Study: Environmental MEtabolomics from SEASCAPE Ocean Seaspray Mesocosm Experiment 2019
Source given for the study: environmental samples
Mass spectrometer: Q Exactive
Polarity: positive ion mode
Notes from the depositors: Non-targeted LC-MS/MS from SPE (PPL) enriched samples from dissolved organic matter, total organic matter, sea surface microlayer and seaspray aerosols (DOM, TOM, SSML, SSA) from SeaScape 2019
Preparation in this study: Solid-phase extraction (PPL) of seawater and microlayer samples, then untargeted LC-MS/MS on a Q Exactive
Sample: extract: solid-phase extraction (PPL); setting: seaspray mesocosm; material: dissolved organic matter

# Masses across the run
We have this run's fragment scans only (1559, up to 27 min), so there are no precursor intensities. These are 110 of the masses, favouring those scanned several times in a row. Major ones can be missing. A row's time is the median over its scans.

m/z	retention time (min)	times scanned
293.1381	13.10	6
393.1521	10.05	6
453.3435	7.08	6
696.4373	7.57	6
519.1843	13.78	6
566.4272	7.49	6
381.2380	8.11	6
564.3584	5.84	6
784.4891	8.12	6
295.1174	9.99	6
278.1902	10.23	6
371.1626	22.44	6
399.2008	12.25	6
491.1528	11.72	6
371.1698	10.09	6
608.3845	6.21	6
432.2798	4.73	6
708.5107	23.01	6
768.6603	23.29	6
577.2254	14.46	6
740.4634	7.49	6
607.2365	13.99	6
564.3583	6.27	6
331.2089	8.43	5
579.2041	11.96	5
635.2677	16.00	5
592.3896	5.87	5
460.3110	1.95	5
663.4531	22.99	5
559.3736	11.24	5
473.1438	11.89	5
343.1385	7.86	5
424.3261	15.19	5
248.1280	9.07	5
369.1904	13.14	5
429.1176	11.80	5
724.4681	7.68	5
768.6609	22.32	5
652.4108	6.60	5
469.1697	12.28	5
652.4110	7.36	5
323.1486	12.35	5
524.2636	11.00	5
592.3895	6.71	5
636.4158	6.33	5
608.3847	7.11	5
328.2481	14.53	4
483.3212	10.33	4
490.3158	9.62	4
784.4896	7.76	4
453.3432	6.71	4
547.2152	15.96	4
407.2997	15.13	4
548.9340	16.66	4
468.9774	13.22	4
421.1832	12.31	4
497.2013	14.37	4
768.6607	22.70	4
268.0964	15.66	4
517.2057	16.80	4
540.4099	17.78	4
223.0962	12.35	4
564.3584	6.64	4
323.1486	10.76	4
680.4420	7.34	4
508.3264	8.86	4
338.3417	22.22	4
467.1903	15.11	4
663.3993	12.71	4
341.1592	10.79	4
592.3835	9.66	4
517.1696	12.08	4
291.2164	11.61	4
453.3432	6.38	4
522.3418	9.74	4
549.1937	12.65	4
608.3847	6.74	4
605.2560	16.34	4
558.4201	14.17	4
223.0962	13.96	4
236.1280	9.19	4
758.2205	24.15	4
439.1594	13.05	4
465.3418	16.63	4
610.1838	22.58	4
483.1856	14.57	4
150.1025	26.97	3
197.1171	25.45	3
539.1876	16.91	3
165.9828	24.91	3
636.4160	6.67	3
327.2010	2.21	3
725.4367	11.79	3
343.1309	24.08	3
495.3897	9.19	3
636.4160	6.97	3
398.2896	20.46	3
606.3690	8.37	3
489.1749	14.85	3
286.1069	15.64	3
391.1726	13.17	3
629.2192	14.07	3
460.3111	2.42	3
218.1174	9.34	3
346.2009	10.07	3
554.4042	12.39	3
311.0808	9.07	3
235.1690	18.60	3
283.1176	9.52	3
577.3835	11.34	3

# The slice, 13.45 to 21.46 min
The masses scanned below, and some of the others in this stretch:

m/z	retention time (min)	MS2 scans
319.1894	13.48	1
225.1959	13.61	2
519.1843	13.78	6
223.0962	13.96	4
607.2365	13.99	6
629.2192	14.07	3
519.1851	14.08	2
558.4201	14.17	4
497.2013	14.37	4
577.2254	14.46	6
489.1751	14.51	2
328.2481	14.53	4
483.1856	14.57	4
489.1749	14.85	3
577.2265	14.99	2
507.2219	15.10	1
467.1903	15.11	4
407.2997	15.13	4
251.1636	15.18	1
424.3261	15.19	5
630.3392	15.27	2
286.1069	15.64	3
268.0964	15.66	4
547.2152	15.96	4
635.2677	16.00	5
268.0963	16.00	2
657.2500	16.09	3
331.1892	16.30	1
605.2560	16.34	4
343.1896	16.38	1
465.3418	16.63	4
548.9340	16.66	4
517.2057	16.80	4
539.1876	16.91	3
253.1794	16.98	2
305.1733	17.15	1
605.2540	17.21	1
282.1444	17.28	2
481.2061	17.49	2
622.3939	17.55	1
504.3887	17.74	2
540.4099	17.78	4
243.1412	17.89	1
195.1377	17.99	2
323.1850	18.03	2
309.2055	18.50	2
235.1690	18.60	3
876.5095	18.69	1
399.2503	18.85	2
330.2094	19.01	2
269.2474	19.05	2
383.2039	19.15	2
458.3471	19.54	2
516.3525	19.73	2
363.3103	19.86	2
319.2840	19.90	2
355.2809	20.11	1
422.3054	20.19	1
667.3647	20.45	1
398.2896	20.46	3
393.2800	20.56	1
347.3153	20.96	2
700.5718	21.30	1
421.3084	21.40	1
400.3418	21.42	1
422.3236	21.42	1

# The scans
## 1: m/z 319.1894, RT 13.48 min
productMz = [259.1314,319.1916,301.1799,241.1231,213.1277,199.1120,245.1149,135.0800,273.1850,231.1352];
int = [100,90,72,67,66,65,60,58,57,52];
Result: Ion formula probably C19H27O4+.
Peak formulas, by exact mass: m/z 135.0800 C9H11O+; m/z 199.1120 C14H15O+; m/z 213.1277 C15H17O+; m/z 273.1850 C18H25O2+ (CH2O2 lost); m/z 301.1799 C19H25O3+ (H2O lost); m/z 319.1916 C19H27O4+ precursor

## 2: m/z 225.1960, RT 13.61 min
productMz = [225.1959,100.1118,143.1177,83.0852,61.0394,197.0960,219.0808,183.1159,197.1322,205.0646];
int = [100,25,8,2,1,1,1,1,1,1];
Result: Likely Dicyclohexylurea, O=C(NC1CCCCC1)NC1CCCCC1 (C13H24N2O, [M+H]+). Class: Organic carbonic acids and derivatives.
Chance of each structure for C13H24N2O [M+H]+: Dicyclohexylurea, O=C(NC1CCCCC1)NC1CCCCC1: 0.85; other: 0.15
Peak formulas, by exact mass: m/z 83.0852 C6H11+ (*C1CCCCC1); m/z 100.1118 C6H14N+ (*NC1CCCCC1); m/z 143.1177 C7H15N2O+ (*NC(=O)NC1CCCCC1); m/z 225.1959 C13H25N2O+ precursor

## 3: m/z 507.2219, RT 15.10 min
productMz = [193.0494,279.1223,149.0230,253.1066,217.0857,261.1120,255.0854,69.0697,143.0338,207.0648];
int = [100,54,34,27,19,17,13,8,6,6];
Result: Ion formula probably C26H35O10+.
Peak formulas, by exact mass: m/z 69.0697 C5H9+; m/z 143.0338 C6H7O4+; m/z 149.0230 C8H5O3+; m/z 193.0494 C10H9O4+; m/z 207.0648 C11H11O4+; m/z 217.0857 C13H13O3+; m/z 253.1066 C13H17O5+; m/z 255.0854 C12H15O6+; m/z 261.1120 C15H17O4+; m/z 279.1223 C15H19O5+

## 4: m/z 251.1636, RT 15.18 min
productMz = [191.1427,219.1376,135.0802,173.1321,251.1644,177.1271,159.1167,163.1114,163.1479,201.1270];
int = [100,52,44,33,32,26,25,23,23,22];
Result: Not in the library, but it fragments like Methyl jasmonate (CCC=CCC1C(=O)CCC1CC(=O)OC) offset by +26.0157 = +C2H2. Likely C15H22O3, observed as [M+H]+. Treat the relationship as a lead only.
Peak formulas, by exact mass: m/z 135.0802 C9H11O+; m/z 159.1167 C12H15+ (C3H8O3 lost); m/z 173.1321 C13H17+ (C2H6O3 lost); m/z 177.1271 C12H17O+ (C3H6O2 lost); m/z 191.1427 C13H19O+ (C2H4O2 lost); m/z 201.1270 C14H17O+; m/z 219.1376 C14H19O2+ (CH4O lost); m/z 251.1644 C15H23O3+ precursor

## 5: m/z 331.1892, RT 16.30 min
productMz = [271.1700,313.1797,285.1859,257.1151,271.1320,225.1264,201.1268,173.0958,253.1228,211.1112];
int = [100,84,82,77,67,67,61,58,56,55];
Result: Ion formula probably C20H27O4+.
Peak formulas, by exact mass: m/z 173.0958 C12H13O+; m/z 201.1268 C14H17O+; m/z 211.1112 C15H15O+; m/z 225.1264 C16H17O+; m/z 253.1228 C17H17O2+; m/z 271.1320 C17H19O3+ (C3H8O lost); m/z 313.1797 C20H25O3+ (H2O lost)

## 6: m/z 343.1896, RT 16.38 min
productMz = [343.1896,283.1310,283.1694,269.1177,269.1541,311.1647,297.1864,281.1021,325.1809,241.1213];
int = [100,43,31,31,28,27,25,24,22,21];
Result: Composition C21H27O4+; not identified further.
Chance of each structure for C21H26O4 [M+H]+: C=C(C)C1CCC2=CC(OC2=O)C(C(=C)C)c2cc(C)c(o2)C1OC: 0.14; other: 0.86
Peak formulas, by exact mass: m/z 241.1213 C16H17O2+; m/z 269.1177 C17H17O3+ (C4H10O lost); m/z 269.1541 C18H21O2+ (C3H6O2 lost); m/z 283.1694 C19H23O2+ (C2H4O2 lost); m/z 311.1647 C20H23O3+ (CH4O lost); m/z 343.1896 C21H27O4+ precursor

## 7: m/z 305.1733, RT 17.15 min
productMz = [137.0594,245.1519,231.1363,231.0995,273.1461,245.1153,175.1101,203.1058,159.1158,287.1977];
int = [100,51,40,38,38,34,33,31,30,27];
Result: Ion formula probably C18H25O4+. A better scan would help confirm this.

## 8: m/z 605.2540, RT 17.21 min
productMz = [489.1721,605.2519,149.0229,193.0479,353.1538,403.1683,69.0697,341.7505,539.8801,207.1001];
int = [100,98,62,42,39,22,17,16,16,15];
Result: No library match. No confident formula. Low-mass fragments fit 149.0229 C8H5O3+, 69.0697 C5H9+. Often a marker: 149.0229 (phthalate); isomers are possible.

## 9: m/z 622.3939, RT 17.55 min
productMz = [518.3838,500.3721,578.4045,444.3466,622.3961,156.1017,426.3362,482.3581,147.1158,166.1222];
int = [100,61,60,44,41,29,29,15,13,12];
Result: Composition C34H56NO9+; not identified further.
Peak formulas, by exact mass: m/z 147.1158 C11H15+; m/z 156.1017 C8H14NO2+; m/z 166.1222 C10H16NO+; m/z 426.3362 C28H44NO2+; m/z 444.3466 C28H46NO3+; m/z 500.3721 C31H50NO4+; m/z 518.3838 C31H52NO5+; m/z 578.4045 C33H56NO7+ (CO2 lost); m/z 622.3961 C34H56NO9+ precursor

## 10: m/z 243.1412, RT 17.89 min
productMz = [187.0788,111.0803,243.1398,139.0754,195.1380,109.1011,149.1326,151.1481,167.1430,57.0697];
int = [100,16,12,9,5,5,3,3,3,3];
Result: Ion formula probably C13H23O2S+.
Peak formulas, by exact mass: m/z 109.1011 C8H13+; m/z 111.0803 C7H11O+; m/z 139.0754 C8H11O2+; m/z 187.0788 C9H15O2S+ (C4H8 lost); m/z 195.1380 C12H19O2+ (CH4S lost); m/z 243.1398 C13H23O2S+ precursor

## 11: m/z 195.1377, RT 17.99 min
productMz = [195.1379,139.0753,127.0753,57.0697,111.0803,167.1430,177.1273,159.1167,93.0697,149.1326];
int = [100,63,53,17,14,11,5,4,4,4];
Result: Composition C12H19O2+; not identified further.
Peak formulas, by exact mass: m/z 57.0697 C4H9+; m/z 93.0697 C7H9+; m/z 111.0803 C7H11O+ (C5H8O lost); m/z 127.0753 C7H11O2+ (C5H8 lost); m/z 139.0753 C8H11O2+ (C4H8 lost); m/z 149.1326 C11H17+ (CH2O2 lost); m/z 159.1167 C12H15+ (2 H2O lost); m/z 167.1430 C11H19O+ (CO lost); m/z 177.1273 C12H17O+ (H2O lost); m/z 195.1379 C12H19O2+ precursor

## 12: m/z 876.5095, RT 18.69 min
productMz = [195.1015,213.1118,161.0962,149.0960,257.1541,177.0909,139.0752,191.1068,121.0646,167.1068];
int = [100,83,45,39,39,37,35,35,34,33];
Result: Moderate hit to pectenotoxin 2, C12C=CC(C)=CC(C)CC3(C)CCC(O3)C34CCC(C)(CC(O3)C3OC(C)(CC3=O)C(O)C3CCC5(CCCC(O5)C(C)C(=O)OC1CC(C1(O)OCCC(C)C1O)O2)O3)O4; C47H70O14 as [M+NH4]+. The formula is firmer than the structure. Class: Macrolides and analogues.
Peak formulas, by exact mass: m/z 139.0752 C8H11O2+; m/z 149.0960 C10H13O+; m/z 161.0962 C11H13O+; m/z 167.1068 C10H15O2+; m/z 177.0909 C11H13O2+; m/z 191.1068 C12H15O2+; m/z 195.1015 C11H15O3+; m/z 213.1118 C11H17O4+; m/z 257.1541 C17H21O2+

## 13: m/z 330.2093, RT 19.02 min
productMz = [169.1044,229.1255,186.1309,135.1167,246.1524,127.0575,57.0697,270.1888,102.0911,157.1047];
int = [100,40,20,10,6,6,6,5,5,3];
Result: Ion C17H32NO3S+, likely [M+H]+ of C17H31NO3S; structure open. Class: Carboxylic acids and derivatives.
Peak formulas, by exact mass: m/z 57.0697 C4H9+; m/z 102.0911 C5H12NO+; m/z 127.0575 C7H11S+; m/z 135.1167 C10H15+; m/z 169.1044 C10H17S+; m/z 186.1309 C10H20NS+; m/z 229.1255 C12H21O2S+; m/z 246.1524 C12H24NO2S+ (C5H8O lost); m/z 270.1888 C15H28NOS+ (C2H4O2 lost)

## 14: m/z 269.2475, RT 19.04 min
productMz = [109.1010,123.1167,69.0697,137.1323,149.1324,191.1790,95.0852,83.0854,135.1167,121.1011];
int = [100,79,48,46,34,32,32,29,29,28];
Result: Ion C17H33O2+, likely [M+H]+ of C17H32O2; structure open.
Chance of each structure for C17H32O2 [M+H]+: CC(O)CC1C(C)(O)CCC2C(C)(C)CCCC21C: 0.16; other: 0.84
Peak formulas, by exact mass: m/z 69.0697 C5H9+; m/z 83.0854 C6H11+; m/z 95.0852 C7H11+; m/z 109.1010 C8H13+; m/z 121.1011 C9H13+; m/z 123.1167 C9H15+; m/z 135.1167 C10H15+; m/z 137.1323 C10H17+; m/z 191.1790 C14H23+

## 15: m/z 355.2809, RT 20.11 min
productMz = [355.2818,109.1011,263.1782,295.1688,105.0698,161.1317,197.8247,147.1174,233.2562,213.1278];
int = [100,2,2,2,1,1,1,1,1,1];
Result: Composition C19H40NaO4+; not identified further. This ion alone may not settle the call.

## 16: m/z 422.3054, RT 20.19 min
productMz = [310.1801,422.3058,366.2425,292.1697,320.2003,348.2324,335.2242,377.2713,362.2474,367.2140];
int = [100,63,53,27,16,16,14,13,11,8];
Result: Ion formula probably C28H40NO2+.
Peak formulas, by exact mass: m/z 292.1697 C20H22NO+; m/z 310.1801 C20H24NO2+; m/z 320.2003 C22H26NO+; m/z 335.2242 C23H29NO+•; m/z 348.2324 C24H30NO+ (C4H10O lost); m/z 362.2474 C25H32NO+ (C3H8O lost); m/z 366.2425 C24H32NO2+ (C4H8 lost); m/z 377.2713 C26H35NO+•; m/z 422.3058 C28H40NO2+ precursor

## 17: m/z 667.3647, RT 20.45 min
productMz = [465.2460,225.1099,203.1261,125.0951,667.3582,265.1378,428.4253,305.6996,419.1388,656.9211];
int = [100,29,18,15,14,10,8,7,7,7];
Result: Ion C33H56NaO12+, likely [M+Na]+ of C33H56O12; structure open. This ion alone may not settle the call.
Peak formulas, by exact mass: m/z 125.0951 C8H13O+; m/z 225.1099 C10H18NaO4+; m/z 465.2460 C23H38NaO8+; m/z 667.3582 C33H56NaO12+ precursor

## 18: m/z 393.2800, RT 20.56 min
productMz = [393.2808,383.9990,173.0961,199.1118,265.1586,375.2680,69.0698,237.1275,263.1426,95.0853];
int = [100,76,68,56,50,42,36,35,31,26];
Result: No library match. No confident formula. Low-mass fragments fit 95.0853 C7H11+, 69.0698 C5H9+.

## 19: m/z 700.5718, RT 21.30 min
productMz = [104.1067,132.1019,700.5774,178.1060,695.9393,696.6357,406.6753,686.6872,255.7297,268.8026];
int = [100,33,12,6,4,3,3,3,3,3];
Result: Ion formula probably C40H78NO8+.
Peak formulas, by exact mass: m/z 104.1067 C5H14NO+; m/z 132.1019 C6H14NO2+; m/z 700.5774 C40H78NO8+ precursor

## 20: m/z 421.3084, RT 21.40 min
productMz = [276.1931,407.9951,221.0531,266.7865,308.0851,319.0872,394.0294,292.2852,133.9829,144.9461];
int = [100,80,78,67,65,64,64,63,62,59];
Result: Ion formula probably C29H41O2+. A better scan would help confirm this. Much of the strong signal is not assigned to this ion.

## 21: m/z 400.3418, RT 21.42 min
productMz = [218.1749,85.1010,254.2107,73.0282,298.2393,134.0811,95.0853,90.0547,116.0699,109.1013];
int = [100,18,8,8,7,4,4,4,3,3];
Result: Composition C23H46NO4+; not identified further. Class: Carboxylic acids and derivatives.
Peak formulas, by exact mass: m/z 73.0282 C3H5O2+; m/z 85.1010 C6H13+; m/z 95.0853 C7H11+; m/z 134.0811 C5H12NO3+; m/z 218.1749 C11H24NO3+; m/z 254.2107 C15H28NO2+

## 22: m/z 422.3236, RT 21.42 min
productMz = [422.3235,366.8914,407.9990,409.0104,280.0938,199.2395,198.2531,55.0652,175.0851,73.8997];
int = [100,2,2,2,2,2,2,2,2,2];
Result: Composition C23H45NNaO4+; not identified further. This ion alone may not settle the call.

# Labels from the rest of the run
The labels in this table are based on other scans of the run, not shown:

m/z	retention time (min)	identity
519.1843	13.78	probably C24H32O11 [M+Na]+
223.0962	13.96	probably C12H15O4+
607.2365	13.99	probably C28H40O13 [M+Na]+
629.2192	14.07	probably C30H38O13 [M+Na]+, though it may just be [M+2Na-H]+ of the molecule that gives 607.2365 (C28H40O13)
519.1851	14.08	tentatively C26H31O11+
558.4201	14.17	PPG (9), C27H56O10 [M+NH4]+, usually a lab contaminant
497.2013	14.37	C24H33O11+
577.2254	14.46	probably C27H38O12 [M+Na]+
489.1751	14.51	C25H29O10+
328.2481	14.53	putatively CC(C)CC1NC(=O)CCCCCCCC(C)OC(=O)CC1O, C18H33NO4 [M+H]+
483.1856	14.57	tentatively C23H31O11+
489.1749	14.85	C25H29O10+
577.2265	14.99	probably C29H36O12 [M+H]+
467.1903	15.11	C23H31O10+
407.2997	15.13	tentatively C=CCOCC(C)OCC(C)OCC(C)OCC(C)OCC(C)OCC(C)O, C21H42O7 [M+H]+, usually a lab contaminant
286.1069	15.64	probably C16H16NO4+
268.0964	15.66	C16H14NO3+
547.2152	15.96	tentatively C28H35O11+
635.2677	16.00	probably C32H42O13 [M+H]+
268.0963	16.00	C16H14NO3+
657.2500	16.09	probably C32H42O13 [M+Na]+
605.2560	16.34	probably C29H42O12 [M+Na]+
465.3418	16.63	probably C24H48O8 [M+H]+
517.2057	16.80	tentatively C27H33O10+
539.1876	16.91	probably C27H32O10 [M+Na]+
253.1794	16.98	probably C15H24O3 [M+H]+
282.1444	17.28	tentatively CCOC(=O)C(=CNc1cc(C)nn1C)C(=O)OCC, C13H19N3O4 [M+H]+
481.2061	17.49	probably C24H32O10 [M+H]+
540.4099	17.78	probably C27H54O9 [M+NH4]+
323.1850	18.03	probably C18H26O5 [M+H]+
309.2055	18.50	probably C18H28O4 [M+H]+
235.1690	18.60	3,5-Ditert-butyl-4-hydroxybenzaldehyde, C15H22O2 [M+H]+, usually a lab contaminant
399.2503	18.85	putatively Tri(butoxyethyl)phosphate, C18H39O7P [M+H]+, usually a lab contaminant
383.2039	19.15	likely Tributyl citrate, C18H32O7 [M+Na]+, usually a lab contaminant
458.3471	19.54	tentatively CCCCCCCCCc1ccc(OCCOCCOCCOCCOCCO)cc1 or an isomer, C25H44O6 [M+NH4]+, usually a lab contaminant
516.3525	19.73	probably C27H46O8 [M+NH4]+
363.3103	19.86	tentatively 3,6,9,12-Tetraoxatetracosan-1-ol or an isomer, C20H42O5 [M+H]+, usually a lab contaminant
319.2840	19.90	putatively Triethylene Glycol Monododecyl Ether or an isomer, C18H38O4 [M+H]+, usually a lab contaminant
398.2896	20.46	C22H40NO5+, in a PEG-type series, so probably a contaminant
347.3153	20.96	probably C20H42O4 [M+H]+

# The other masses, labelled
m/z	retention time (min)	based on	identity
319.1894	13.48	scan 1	tentatively C19H27O4+
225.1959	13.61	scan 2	likely Dicyclohexylurea, C13H24N2O [M+H]+, usually a lab contaminant
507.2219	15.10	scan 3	tentatively C26H35O10+
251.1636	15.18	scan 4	probably C15H22O3 [M+H]+
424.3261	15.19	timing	probably [M+NH4]+ of the molecule that gives 407.2997 (tentatively C=CCOCC(C)OCC(C)OCC(C)OCC(C)OCC(C)OCC(C)O), usually a lab contaminant
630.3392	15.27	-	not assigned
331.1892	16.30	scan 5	tentatively C20H27O4+
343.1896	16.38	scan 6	C21H27O4+
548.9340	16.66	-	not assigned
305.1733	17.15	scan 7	tentatively C18H25O4+
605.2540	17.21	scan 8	not assigned
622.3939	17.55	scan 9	C34H56NO9+
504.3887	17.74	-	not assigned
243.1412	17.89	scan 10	tentatively C13H23O2S+
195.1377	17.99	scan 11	C12H19O2+
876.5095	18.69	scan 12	tentatively pectenotoxin 2 or an isomer, C47H70O14 [M+NH4]+
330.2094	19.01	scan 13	probably C17H31NO3S [M+H]+
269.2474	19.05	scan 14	probably C17H32O2 [M+H]+
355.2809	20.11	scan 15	probably C19H40NaO4+
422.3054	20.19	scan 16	tentatively C28H40NO2+
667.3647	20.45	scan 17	probably C33H56O12 [M+Na]+
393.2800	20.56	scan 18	not assigned
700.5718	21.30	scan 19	tentatively C40H78NO8+
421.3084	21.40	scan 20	tentatively C29H41O2+ (the spectrum may be mixed)
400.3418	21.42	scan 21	C23H46NO4+
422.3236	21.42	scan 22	probably C23H45NNaO4+

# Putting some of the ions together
- At 15.13 min, 2 masses probably come from one molecule, tentatively C=CCOCC(C)OCC(C)OCC(C)OCC(C)OCC(C)OCC(C)O (C21H42O7), usually a lab contaminant: 407.2997 [M+H]+ and 424.3261 [M+NH4]+.